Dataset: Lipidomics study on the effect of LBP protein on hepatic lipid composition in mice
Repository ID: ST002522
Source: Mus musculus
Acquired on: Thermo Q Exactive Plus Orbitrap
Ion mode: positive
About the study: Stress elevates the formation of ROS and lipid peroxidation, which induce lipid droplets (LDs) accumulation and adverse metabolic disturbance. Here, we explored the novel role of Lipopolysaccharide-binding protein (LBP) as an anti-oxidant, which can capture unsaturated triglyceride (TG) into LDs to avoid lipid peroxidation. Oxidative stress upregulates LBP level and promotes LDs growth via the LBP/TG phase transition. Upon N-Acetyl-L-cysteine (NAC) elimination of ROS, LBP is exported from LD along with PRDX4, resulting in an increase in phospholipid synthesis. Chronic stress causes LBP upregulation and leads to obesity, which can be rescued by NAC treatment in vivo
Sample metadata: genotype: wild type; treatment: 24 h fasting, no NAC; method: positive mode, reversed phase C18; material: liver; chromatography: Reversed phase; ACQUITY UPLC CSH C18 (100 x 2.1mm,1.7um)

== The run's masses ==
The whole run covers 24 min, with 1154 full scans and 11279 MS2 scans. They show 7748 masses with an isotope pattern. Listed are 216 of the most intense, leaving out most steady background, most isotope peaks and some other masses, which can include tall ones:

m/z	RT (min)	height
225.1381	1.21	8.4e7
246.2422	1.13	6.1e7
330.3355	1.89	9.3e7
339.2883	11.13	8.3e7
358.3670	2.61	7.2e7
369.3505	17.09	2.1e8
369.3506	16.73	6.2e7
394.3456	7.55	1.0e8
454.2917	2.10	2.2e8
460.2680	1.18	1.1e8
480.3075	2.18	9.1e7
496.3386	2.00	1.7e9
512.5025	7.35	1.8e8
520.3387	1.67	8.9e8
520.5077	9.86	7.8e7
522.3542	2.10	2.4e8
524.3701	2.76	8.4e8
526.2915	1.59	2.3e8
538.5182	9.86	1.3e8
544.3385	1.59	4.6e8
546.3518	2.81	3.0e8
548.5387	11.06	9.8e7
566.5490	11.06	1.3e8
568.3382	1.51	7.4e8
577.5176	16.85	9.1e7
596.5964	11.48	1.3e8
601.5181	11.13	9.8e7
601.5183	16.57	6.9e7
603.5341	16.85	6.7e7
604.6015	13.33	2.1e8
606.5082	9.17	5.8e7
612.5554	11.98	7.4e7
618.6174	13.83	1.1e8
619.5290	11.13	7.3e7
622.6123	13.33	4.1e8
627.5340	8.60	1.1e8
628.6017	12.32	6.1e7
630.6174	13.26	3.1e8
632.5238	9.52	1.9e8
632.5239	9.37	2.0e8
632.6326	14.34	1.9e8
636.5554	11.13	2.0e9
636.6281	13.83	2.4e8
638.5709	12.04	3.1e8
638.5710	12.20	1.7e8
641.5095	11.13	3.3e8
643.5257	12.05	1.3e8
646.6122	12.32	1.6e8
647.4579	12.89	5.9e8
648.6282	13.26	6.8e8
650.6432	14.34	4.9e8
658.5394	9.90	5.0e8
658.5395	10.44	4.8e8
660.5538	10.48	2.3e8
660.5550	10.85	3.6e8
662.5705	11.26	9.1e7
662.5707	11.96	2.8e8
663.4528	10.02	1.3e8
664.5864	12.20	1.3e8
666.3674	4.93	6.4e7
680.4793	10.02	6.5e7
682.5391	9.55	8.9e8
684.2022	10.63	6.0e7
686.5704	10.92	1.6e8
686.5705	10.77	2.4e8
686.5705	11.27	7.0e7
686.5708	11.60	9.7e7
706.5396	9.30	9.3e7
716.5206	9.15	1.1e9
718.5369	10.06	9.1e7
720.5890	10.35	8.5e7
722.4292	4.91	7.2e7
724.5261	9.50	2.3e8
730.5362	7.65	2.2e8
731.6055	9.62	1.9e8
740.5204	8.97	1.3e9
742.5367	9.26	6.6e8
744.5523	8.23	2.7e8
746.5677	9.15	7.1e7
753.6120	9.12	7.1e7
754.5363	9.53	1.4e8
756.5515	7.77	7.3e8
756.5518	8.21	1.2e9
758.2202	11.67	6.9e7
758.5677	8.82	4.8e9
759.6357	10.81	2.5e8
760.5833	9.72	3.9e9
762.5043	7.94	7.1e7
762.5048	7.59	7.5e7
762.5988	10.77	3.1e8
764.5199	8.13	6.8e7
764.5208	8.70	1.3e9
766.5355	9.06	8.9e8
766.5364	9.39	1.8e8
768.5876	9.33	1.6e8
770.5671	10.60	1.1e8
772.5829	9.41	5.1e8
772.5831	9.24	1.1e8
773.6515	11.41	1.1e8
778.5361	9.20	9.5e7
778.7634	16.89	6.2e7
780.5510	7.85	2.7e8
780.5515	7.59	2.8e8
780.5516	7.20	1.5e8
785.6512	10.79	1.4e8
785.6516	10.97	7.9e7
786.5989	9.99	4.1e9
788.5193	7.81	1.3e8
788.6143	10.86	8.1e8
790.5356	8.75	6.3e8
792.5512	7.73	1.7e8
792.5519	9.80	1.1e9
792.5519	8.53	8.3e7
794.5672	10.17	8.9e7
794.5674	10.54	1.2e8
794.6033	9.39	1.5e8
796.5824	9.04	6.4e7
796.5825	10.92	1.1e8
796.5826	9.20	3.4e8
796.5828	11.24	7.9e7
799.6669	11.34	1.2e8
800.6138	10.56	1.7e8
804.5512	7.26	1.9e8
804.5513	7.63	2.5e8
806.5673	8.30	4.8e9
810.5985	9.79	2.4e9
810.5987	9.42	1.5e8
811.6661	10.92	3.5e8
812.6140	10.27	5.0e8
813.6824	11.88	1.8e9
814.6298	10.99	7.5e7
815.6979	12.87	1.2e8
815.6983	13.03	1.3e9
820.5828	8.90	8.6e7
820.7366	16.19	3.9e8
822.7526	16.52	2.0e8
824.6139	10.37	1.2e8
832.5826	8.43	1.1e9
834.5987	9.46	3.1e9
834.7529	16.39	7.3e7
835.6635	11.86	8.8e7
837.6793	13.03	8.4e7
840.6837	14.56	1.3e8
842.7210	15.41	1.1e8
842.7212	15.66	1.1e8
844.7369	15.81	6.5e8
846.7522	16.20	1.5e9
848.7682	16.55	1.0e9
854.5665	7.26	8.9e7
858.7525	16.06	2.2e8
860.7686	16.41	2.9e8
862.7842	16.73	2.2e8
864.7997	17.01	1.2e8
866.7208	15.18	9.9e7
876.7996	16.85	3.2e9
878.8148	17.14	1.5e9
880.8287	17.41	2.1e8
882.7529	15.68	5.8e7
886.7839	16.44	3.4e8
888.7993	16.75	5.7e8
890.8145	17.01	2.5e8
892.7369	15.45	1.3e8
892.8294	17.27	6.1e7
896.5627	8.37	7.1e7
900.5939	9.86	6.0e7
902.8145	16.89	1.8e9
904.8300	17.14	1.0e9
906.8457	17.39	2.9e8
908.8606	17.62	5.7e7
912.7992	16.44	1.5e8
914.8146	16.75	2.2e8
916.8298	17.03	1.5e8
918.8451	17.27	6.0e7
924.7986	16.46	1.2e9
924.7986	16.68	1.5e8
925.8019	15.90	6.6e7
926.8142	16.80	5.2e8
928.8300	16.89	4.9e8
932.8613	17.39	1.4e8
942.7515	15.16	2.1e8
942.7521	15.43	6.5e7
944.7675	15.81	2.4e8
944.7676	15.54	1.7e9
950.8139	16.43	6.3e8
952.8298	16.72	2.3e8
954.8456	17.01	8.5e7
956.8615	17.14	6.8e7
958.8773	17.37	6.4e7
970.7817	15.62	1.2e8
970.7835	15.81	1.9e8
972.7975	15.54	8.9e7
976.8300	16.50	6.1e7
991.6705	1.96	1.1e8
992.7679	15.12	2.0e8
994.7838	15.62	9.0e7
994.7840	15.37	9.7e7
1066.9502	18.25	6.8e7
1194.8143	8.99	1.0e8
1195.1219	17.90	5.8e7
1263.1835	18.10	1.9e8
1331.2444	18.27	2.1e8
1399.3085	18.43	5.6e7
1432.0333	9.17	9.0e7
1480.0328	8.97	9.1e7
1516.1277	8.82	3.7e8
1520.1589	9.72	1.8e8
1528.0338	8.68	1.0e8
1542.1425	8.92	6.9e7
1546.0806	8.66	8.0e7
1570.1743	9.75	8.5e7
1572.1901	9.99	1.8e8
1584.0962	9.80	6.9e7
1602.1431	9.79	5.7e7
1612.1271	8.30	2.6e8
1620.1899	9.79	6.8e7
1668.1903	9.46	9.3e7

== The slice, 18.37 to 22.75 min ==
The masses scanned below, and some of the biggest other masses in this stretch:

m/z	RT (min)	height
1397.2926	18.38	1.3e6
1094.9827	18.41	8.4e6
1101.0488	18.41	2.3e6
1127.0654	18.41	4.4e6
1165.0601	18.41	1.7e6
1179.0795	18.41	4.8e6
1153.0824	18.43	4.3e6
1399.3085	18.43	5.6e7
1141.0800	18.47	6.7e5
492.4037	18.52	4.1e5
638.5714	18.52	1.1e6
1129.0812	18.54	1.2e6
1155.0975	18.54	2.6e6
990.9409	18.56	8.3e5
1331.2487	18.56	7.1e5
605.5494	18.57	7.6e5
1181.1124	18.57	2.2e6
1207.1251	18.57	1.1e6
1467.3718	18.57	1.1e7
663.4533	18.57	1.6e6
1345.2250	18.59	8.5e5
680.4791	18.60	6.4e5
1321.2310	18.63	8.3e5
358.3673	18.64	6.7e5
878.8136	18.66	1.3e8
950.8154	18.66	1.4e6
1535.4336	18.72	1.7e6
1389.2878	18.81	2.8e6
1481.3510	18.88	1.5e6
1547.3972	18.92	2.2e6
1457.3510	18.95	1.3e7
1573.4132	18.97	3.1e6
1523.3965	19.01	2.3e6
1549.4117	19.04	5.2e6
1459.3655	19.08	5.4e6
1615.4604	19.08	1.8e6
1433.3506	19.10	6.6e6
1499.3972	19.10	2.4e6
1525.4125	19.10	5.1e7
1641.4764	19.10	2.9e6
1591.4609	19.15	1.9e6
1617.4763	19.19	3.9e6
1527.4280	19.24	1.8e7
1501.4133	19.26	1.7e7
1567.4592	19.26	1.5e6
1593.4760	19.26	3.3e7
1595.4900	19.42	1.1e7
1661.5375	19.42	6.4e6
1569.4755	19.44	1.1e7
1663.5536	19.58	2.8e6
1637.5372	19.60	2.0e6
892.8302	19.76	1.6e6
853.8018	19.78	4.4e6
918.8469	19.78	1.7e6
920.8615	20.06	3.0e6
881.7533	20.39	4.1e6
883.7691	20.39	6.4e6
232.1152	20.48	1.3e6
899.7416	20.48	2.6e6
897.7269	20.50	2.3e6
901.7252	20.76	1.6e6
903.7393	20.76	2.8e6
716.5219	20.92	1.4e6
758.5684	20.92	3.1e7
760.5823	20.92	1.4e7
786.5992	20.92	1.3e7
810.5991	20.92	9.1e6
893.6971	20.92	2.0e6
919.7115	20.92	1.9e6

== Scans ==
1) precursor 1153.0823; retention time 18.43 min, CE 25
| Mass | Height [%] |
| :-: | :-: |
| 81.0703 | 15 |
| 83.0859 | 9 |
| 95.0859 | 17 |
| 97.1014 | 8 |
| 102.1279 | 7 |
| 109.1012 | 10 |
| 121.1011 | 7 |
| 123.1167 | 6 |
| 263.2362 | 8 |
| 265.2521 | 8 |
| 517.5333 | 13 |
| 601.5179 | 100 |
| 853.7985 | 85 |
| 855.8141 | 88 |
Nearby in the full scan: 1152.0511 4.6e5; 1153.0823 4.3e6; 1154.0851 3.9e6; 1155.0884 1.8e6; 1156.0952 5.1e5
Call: Best ion formula, uncertain: C75H142NO6+.
Peaks: 81.0703 C6H9+; 83.0859 C6H11+; 95.0859 C7H11+; 97.1014 C7H13+; 109.1012 C8H13+; 121.1011 C9H13+; 123.1167 C9H15+; 263.2362 C18H31O+; 265.2521 C18H33O+; 517.5333 C36H69O+; 853.7985 C57H105O4+; 855.8141 C57H107O4+

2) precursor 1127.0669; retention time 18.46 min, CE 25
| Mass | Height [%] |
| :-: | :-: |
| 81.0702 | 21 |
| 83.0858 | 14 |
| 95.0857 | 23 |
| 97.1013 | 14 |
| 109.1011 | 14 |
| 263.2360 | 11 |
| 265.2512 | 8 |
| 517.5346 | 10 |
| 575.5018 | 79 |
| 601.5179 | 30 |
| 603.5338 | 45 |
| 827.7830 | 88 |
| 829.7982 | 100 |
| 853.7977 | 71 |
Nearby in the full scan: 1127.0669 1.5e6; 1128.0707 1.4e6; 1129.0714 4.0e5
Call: Best ion formula, uncertain: C73H140NO6+.
Peaks: 81.0702 C6H9+; 83.0858 C6H11+; 95.0857 C7H11+; 97.1013 C7H13+; 109.1011 C8H13+; 517.5346 C36H69O+; 827.7830 C55H103O4+; 829.7982 C55H105O4+

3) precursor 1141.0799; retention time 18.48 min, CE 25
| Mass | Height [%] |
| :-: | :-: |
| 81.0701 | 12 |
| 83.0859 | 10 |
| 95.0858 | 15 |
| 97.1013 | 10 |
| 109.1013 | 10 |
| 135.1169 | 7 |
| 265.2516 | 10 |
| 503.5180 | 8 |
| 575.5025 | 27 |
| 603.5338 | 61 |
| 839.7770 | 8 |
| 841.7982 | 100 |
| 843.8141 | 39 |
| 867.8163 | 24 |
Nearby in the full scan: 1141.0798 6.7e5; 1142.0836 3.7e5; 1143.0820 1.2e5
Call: Likely formula C74H138O6 ([M+NH4]+, ion C74H142NO6+).
Peaks: 81.0701 C6H9+; 83.0859 C6H11+; 95.0858 C7H11+; 97.1013 C7H13+; 109.1013 C8H13+; 135.1169 C10H15+; 503.5180 C35H67O+; 841.7982 C56H105O4+; 843.8141 C56H107O4+; 867.8163 C58H107O4+

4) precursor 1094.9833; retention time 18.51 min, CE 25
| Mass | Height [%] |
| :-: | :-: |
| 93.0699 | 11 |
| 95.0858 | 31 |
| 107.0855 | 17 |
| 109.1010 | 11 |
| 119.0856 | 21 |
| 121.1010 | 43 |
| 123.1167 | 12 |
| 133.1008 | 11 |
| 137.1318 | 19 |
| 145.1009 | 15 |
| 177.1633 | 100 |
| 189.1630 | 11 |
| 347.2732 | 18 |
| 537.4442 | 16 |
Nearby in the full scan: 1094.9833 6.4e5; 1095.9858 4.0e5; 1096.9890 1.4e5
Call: By mass alone: 145.1009 C11H13+, 133.1008 C10H13+, 123.1167 C9H15+, 121.1010 C9H13+, 119.0856 C9H11+, 109.1010 C8H13+, 107.0855 C8H11+, 95.0858 C7H11+, 93.0699 C7H9+.

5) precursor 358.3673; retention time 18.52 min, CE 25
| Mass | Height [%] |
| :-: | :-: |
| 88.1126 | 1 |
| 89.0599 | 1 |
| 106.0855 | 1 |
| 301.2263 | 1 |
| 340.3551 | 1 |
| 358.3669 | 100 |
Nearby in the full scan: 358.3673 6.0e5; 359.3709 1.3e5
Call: Best ion formula, uncertain: C22H48NO2+.

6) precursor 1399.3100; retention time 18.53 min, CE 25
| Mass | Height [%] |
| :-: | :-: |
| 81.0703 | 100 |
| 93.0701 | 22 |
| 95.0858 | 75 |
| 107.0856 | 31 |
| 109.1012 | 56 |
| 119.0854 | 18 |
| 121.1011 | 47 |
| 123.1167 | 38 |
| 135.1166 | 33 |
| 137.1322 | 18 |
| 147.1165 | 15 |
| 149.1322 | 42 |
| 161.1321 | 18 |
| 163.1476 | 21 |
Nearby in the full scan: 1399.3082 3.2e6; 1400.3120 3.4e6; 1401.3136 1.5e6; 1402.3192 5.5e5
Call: By mass alone: 163.1476 C12H19+, 161.1321 C12H17+, 149.1322 C11H17+, 147.1165 C11H15+, 137.1322 C10H17+, 135.1166 C10H15+, 123.1167 C9H15+, 121.1011 C9H13+, 119.0854 C9H11+, 109.1012 C8H13+, 107.0856 C8H11+, 95.0858 C7H11+, 93.0701 C7H9+, 81.0703 C6H9+.

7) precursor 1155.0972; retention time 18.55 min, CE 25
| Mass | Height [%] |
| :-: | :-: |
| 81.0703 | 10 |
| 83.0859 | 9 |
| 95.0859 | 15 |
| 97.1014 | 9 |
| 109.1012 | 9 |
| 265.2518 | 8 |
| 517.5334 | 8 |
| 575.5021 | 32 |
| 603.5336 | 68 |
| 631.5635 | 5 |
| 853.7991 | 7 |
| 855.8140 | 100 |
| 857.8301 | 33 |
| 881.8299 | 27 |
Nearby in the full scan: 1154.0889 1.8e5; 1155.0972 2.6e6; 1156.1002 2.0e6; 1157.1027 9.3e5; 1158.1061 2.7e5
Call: Best ion formula, uncertain: C75H144NO6+.
Peaks: 81.0703 C6H9+; 83.0859 C6H11+; 95.0859 C7H11+; 97.1014 C7H13+; 109.1012 C8H13+; 265.2518 C18H33O+; 517.5334 C36H69O+; 853.7991 C57H105O4+; 855.8140 C57H107O4+; 857.8301 C57H109O4+; 881.8299 C59H109O4+

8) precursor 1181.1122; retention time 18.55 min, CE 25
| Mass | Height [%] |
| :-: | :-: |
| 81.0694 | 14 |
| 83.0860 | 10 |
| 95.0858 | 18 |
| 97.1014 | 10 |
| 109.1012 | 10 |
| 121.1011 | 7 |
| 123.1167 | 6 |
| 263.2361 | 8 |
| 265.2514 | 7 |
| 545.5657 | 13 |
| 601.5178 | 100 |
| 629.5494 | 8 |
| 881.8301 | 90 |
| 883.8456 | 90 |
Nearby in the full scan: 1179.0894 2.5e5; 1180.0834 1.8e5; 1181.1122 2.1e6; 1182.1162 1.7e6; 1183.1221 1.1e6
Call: Ion formula C77H146NO6+; adduct and structure open.
Peaks: 81.0694 C6H9+; 83.0860 C6H11+; 95.0858 C7H11+; 97.1014 C7H13+; 109.1012 C8H13+; 121.1011 C9H13+; 123.1167 C9H15+; 263.2361 C18H31O+; 881.8301 C59H109O4+; 883.8456 C59H111O4+

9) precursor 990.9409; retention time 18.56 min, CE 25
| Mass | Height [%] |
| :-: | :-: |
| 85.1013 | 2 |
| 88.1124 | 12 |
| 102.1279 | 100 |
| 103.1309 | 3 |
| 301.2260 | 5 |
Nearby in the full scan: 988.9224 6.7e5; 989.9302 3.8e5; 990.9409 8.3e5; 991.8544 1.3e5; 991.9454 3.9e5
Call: By mass alone: 102.1279 C6H16N+, 88.1124 C5H14N+.

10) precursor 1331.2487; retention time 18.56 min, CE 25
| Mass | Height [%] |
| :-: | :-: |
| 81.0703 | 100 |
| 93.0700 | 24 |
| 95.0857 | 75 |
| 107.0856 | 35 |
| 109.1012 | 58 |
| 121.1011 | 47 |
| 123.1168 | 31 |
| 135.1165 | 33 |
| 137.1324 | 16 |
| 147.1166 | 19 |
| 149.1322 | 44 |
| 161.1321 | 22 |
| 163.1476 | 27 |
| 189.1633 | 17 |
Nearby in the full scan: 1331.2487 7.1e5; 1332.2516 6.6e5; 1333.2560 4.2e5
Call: By mass alone: 161.1321 C12H17+, 149.1322 C11H17+, 147.1166 C11H15+, 137.1324 C10H17+, 135.1165 C10H15+, 123.1168 C9H15+, 121.1011 C9H13+, 109.1012 C8H13+, 107.0856 C8H11+, 95.0857 C7H11+, 93.0700 C7H9+, 81.0703 C6H9+.

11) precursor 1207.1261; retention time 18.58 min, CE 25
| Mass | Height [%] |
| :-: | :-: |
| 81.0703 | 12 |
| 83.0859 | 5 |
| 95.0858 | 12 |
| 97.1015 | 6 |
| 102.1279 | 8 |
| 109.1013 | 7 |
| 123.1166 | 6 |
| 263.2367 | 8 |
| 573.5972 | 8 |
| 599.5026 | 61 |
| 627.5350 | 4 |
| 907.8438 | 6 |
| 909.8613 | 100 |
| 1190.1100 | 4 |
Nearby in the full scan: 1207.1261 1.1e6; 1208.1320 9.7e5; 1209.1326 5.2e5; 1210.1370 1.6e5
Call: By mass alone: 123.1166 C9H15+, 109.1013 C8H13+, 102.1279 C6H16N+, 97.1015 C7H13+, 95.0858 C7H11+, 83.0859 C6H11+, 81.0703 C6H9+.

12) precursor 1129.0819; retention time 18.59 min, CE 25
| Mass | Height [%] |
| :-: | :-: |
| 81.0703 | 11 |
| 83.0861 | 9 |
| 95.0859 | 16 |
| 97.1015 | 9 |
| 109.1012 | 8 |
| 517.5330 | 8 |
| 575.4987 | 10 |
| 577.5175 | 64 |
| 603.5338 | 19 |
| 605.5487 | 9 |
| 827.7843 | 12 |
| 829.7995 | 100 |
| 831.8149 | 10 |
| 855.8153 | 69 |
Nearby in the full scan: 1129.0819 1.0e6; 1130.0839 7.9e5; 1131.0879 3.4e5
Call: Likely formula C73H138O6 ([M+NH4]+, ion C73H142NO6+).
Peaks: 81.0703 C6H9+; 83.0861 C6H11+; 95.0859 C7H11+; 97.1015 C7H13+; 109.1012 C8H13+; 517.5330 C36H69O+; 827.7843 C55H103O4+; 829.7995 C55H105O4+; 831.8149 C55H107O4+; 855.8153 C57H107O4+

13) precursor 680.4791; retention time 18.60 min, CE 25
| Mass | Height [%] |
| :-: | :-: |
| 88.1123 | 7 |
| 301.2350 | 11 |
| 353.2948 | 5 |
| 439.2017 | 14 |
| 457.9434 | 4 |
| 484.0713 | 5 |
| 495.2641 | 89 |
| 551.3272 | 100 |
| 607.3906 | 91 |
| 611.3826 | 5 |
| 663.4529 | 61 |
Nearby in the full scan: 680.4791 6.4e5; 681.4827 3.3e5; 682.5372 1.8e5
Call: [M+NH4]+ of C42H63O4P; probably Tris(2,4-di-tert-butylphenyl)phosphate, CC(C)(C)c1ccc(OP(=O)(Oc2ccc(C(C)(C)C)cc2C(C)(C)C)Oc2ccc(C(C)(C)C)cc2C(C)(C)C)c(C(C)(C)C)c1 or a near isomer.
Peaks: 551.3272 C34H48O4P+; 607.3906 C38H56O4P+; 663.4529 C42H64O4P+
Ranked candidates for C42H63O4P [M+NH4]+: Tris(2,4-di-tert-butylphenyl)phosphate, CC(C)(C)c1ccc(OP(=O)(Oc2ccc(C(C)(C)C)cc2C(C)(C)C)Oc2ccc(C(C)(C)C)cc2C(C)(C)C)c(C(C)(C)C)c1 0.36; tris(3,5-ditert-butylphenyl) phosphate, CC(C)(C)c1cc(OP(=O)(Oc2cc(C(C)(C)C)cc(C(C)(C)C)c2)Oc2cc(C(C)(C)C)cc(C(C)(C)C)c2)cc(C(C)(C)C)c1 0.04; not listed 0.60

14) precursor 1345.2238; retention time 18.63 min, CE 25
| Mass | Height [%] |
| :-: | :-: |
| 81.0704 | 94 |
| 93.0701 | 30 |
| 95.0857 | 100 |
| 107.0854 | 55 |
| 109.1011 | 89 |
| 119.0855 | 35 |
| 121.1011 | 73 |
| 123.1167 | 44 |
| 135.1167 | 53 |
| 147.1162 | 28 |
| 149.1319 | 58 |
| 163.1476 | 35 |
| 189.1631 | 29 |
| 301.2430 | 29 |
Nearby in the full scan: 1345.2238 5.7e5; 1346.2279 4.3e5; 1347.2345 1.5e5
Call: By mass alone: 163.1476 C12H19+, 135.1167 C10H15+, 123.1167 C9H15+, 121.1011 C9H13+, 119.0855 C9H11+, 109.1011 C8H13+, 107.0854 C8H11+, 95.0857 C7H11+, 93.0701 C7H9+, 81.0704 C6H9+.

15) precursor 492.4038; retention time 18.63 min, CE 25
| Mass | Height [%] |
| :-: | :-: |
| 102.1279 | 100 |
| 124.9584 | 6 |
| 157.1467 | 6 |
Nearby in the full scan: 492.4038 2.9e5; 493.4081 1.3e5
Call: Best ion formula, uncertain: C30H54NO4+.
Peaks: 102.1279 C6H16N+

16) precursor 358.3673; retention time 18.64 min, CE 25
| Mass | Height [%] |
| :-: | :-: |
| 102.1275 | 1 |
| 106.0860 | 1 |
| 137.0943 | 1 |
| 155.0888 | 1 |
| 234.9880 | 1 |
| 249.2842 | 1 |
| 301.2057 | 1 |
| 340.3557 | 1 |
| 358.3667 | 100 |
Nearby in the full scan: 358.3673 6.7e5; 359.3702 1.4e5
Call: Best ion formula, uncertain: C22H48NO2+.

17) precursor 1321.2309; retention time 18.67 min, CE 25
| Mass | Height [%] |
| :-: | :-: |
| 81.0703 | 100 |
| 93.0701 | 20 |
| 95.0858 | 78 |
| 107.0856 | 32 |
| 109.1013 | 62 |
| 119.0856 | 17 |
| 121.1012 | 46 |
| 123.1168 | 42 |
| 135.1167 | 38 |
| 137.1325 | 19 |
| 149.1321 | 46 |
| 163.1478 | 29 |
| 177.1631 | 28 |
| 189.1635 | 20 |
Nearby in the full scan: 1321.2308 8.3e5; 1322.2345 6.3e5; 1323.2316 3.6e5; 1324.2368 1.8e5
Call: By mass alone: 163.1478 C12H19+, 149.1321 C11H17+, 137.1325 C10H17+, 135.1167 C10H15+, 123.1168 C9H15+, 121.1012 C9H13+, 119.0856 C9H11+, 109.1013 C8H13+, 107.0856 C8H11+, 95.0858 C7H11+, 93.0701 C7H9+, 81.0703 C6H9+.

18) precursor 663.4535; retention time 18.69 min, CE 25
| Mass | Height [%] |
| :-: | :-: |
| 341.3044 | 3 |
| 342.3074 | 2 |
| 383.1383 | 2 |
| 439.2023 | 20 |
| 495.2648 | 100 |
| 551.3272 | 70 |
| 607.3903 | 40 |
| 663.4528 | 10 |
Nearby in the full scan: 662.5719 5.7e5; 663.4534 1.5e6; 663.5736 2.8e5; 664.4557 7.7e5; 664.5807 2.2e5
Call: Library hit: Tris(2,4-di-tert-butylphenyl)phosphate; C42H63O4P; [M+H]+; CC(C)(C)c1ccc(OP(=O)(Oc2ccc(C(C)(C)C)cc2C(C)(C)C)Oc2ccc(C(C)(C)C)cc2C(C)(C)C)c(C(C)(C)C)c1.
Peaks: 439.2023 C26H32O4P+; 495.2648 C30H40O4P+; 551.3272 C34H48O4P+; 607.3903 C38H56O4P+; 663.4528 C42H64O4P+ precursor

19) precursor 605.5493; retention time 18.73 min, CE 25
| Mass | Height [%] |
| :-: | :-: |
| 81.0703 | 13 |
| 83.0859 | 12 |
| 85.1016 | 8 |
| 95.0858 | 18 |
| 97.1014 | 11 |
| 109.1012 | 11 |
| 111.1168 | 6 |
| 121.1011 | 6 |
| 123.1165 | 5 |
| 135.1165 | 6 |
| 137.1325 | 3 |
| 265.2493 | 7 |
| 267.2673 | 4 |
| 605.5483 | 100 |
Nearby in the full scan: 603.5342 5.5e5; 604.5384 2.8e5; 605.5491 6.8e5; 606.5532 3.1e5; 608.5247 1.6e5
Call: Ion formula C39H73O4+; adduct and structure open. Likely class: Glycerolipids.
Peaks: 81.0703 C6H9+; 83.0859 C6H11+; 85.1016 C6H13+; 95.0858 C7H11+; 97.1014 C7H13+; 109.1012 C8H13+; 111.1168 C8H15+; 121.1011 C9H13+; 123.1165 C9H15+; 135.1165 C10H15+; 137.1325 C10H17+; 605.5483 C39H73O4+ precursor

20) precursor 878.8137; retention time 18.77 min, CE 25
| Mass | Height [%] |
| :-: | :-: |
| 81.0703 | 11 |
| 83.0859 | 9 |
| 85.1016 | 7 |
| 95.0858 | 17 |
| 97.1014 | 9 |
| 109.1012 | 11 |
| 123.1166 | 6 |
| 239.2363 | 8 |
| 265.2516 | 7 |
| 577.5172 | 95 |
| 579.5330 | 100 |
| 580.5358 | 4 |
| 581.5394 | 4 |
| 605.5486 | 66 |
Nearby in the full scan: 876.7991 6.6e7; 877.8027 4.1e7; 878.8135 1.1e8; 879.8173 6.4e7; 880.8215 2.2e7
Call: triacylglycerol; TG 52:1; C55H104O6; [M+NH4]+.
Peaks: 81.0703 C6H9+; 83.0859 C6H11+; 85.1016 C6H13+; 95.0858 C7H11+; 97.1014 C7H13+; 109.1012 C8H13+; 123.1166 C9H15+; 239.2363 C16H31O+; 579.5330 C37H71O4+; 605.5486 C39H73O4+

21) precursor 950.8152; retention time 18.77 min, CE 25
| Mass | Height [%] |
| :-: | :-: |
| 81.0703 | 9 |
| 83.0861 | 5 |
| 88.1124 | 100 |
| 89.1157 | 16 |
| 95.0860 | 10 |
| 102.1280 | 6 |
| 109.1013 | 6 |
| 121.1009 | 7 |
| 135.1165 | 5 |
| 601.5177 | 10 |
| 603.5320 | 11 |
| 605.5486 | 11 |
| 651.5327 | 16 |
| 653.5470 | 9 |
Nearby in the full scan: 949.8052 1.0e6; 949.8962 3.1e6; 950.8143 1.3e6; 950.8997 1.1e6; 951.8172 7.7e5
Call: Ion formula C61H108NO6+; adduct and structure open.
Peaks: 81.0703 C6H9+; 83.0861 C6H11+; 95.0860 C7H11+; 109.1013 C8H13+; 121.1009 C9H13+; 135.1165 C10H15+; 601.5177 C39H69O4+; 605.5486 C39H73O4+; 651.5327 C43H71O4+

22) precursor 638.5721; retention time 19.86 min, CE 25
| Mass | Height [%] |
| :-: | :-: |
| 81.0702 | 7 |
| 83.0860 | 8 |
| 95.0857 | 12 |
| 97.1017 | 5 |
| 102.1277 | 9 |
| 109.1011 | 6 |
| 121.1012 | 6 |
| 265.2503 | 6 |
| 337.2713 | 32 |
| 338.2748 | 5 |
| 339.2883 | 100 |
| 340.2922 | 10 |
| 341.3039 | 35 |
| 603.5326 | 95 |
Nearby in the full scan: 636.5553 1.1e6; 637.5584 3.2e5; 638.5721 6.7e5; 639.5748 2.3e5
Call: Fragments are those of a diacylglycerol. Mass fits DG 36:2, C39H72O5, as [M+NH4]+.
Peaks: 81.0702 C6H9+; 83.0860 C6H11+; 95.0857 C7H11+; 97.1017 C7H13+; 102.1277 C6H16N+; 109.1011 C8H13+; 121.1012 C9H13+; 339.2883 C21H39O3+

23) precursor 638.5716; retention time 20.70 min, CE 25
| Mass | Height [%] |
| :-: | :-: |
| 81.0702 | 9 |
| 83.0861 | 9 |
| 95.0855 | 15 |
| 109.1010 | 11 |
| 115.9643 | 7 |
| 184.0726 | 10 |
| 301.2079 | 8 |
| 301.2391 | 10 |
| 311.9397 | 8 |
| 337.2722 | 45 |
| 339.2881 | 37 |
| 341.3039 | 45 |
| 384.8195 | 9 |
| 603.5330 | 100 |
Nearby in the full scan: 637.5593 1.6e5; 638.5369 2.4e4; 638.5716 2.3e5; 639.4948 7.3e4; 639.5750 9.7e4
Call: [M+NH4]+ of DG 36:2, C39H72O5 (rule-based lipid annotation).
Peaks: 81.0702 C6H9+; 83.0861 C6H11+; 95.0855 C7H11+; 109.1010 C8H13+; 301.2391 C17H33O4+; 603.5330 C39H71O4+

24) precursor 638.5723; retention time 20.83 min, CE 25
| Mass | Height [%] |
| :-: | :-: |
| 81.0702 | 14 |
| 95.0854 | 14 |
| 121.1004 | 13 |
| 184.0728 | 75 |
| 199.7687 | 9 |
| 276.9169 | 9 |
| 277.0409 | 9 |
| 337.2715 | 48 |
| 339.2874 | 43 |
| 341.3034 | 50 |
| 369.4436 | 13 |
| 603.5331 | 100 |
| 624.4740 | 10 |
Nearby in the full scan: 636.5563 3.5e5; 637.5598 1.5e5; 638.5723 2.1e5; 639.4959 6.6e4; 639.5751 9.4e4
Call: [M+NH4]+ of DG 36:2, C39H72O5 (rule-based lipid annotation).
Peaks: 81.0702 C6H9+; 95.0854 C7H11+; 121.1004 C9H13+; 603.5331 C39H71O4+

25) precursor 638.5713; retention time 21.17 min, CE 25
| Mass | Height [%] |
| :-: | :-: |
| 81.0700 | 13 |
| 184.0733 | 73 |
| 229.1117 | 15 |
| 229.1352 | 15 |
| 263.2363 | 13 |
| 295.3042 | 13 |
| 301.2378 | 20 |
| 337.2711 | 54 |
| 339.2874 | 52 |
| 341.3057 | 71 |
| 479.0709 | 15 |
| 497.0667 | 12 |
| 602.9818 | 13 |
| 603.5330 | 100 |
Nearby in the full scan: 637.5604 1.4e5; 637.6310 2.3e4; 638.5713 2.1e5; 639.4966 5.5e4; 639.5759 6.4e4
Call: DG 36:2, C39H72O5, [M+NH4]+; diacylglycerol by its class-specific fragments.
Peaks: 81.0700 C6H9+; 263.2363 C18H31O+; 301.2378 C17H33O4+; 341.3057 C21H41O3+; 603.5330 C39H71O4+

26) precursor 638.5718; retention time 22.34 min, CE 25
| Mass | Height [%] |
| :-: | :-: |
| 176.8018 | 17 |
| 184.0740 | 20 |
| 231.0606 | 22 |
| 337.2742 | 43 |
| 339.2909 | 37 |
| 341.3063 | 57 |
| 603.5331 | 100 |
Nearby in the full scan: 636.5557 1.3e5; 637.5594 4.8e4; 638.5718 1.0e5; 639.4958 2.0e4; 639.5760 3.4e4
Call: Level 3: DG 36:2 | C39H72O5 | [M+NH4]+.
Peaks: 337.2742 C21H37O3+; 339.2909 C21H39O3+; 341.3063 C21H41O3+; 603.5331 C39H71O4+

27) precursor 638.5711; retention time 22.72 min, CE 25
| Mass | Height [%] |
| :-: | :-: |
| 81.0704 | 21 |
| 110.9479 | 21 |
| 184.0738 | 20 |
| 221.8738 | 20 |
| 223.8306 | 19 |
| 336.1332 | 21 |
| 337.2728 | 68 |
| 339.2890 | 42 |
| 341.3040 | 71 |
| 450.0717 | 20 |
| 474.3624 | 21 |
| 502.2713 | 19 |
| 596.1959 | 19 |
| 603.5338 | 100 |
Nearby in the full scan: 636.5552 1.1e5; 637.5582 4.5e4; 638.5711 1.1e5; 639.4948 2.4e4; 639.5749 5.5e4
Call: Fragments are those of a diacylglycerol. Mass fits DG 36:2, C39H72O5, as [M+NH4]+.
Peaks: 81.0704 C6H9+; 337.2728 C21H37O3+; 339.2890 C21H39O3+; 341.3040 C21H41O3+; 603.5338 C39H71O4+

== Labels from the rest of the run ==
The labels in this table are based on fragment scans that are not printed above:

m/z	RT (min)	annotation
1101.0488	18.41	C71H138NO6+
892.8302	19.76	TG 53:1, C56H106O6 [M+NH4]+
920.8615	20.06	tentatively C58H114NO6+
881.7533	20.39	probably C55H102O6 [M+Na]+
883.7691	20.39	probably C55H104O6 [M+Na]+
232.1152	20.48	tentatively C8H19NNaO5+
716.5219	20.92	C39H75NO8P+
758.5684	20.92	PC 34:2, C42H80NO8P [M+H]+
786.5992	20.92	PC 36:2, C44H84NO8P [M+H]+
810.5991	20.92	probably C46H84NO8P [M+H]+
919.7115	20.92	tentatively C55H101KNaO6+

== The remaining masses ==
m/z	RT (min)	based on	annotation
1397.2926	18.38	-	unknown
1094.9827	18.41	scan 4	unknown
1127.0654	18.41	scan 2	tentatively C73H140NO6+
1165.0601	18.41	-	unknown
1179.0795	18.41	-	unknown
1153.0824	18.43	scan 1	tentatively C75H142NO6+
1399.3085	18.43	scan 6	unknown
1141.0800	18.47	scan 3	probably C74H138O6 [M+NH4]+
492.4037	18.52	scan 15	tentatively C30H54NO4+
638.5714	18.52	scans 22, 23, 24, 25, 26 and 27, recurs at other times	DG 36:2, C39H72O5 [M+NH4]+ (perhaps background, or a peak's tail)
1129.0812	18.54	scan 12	probably C73H138O6 [M+NH4]+
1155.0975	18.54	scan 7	tentatively C75H144NO6+
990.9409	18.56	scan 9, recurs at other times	unknown (perhaps background, or a peak's tail)
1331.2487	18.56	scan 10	unknown
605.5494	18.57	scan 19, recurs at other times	C39H73O4+ (perhaps background, or a peak's tail)
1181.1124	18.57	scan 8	C77H146NO6+
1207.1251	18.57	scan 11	unknown
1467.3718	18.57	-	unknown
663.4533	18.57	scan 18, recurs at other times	putatively Tris(2,4-di-tert-butylphenyl)phosphate, C42H63O4P [M+H]+, usually a lab contaminant (perhaps background, or a peak's tail)
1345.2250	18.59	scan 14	unknown
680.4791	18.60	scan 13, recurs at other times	likely Tris(2,4-di-tert-butylphenyl)phosphate or an isomer, C42H63O4P [M+NH4]+, usually a lab contaminant (perhaps background, or a peak's tail)
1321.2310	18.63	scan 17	unknown
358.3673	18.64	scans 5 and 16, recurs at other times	tentatively C22H48NO2+ (perhaps background, or a peak's tail)
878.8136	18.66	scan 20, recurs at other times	TG 52:1, C55H104O6 [M+NH4]+ (perhaps background, or a peak's tail)
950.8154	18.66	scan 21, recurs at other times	C61H108NO6+ (perhaps background, or a peak's tail)
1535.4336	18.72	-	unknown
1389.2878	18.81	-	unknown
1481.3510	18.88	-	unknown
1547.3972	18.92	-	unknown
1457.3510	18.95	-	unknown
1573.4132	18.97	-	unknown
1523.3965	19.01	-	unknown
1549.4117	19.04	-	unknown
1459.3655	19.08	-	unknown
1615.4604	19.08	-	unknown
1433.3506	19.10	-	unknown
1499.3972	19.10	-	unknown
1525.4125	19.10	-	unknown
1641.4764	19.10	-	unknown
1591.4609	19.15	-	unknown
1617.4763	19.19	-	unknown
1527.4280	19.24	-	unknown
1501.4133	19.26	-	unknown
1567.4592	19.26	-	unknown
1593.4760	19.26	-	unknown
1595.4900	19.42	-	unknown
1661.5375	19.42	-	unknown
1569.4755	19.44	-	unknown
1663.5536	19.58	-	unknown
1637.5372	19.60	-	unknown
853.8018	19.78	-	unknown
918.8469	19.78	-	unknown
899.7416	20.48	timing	probably [M+K]+ of the molecule that gives 883.7691 (C55H104O6)
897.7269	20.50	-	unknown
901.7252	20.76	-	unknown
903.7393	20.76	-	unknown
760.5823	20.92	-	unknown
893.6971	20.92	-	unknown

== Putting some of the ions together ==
- At 20.39 min, 2 masses probably come from one molecule, C55H104O6: 883.7691 [M+Na]+ and 899.7416 [M+K]+.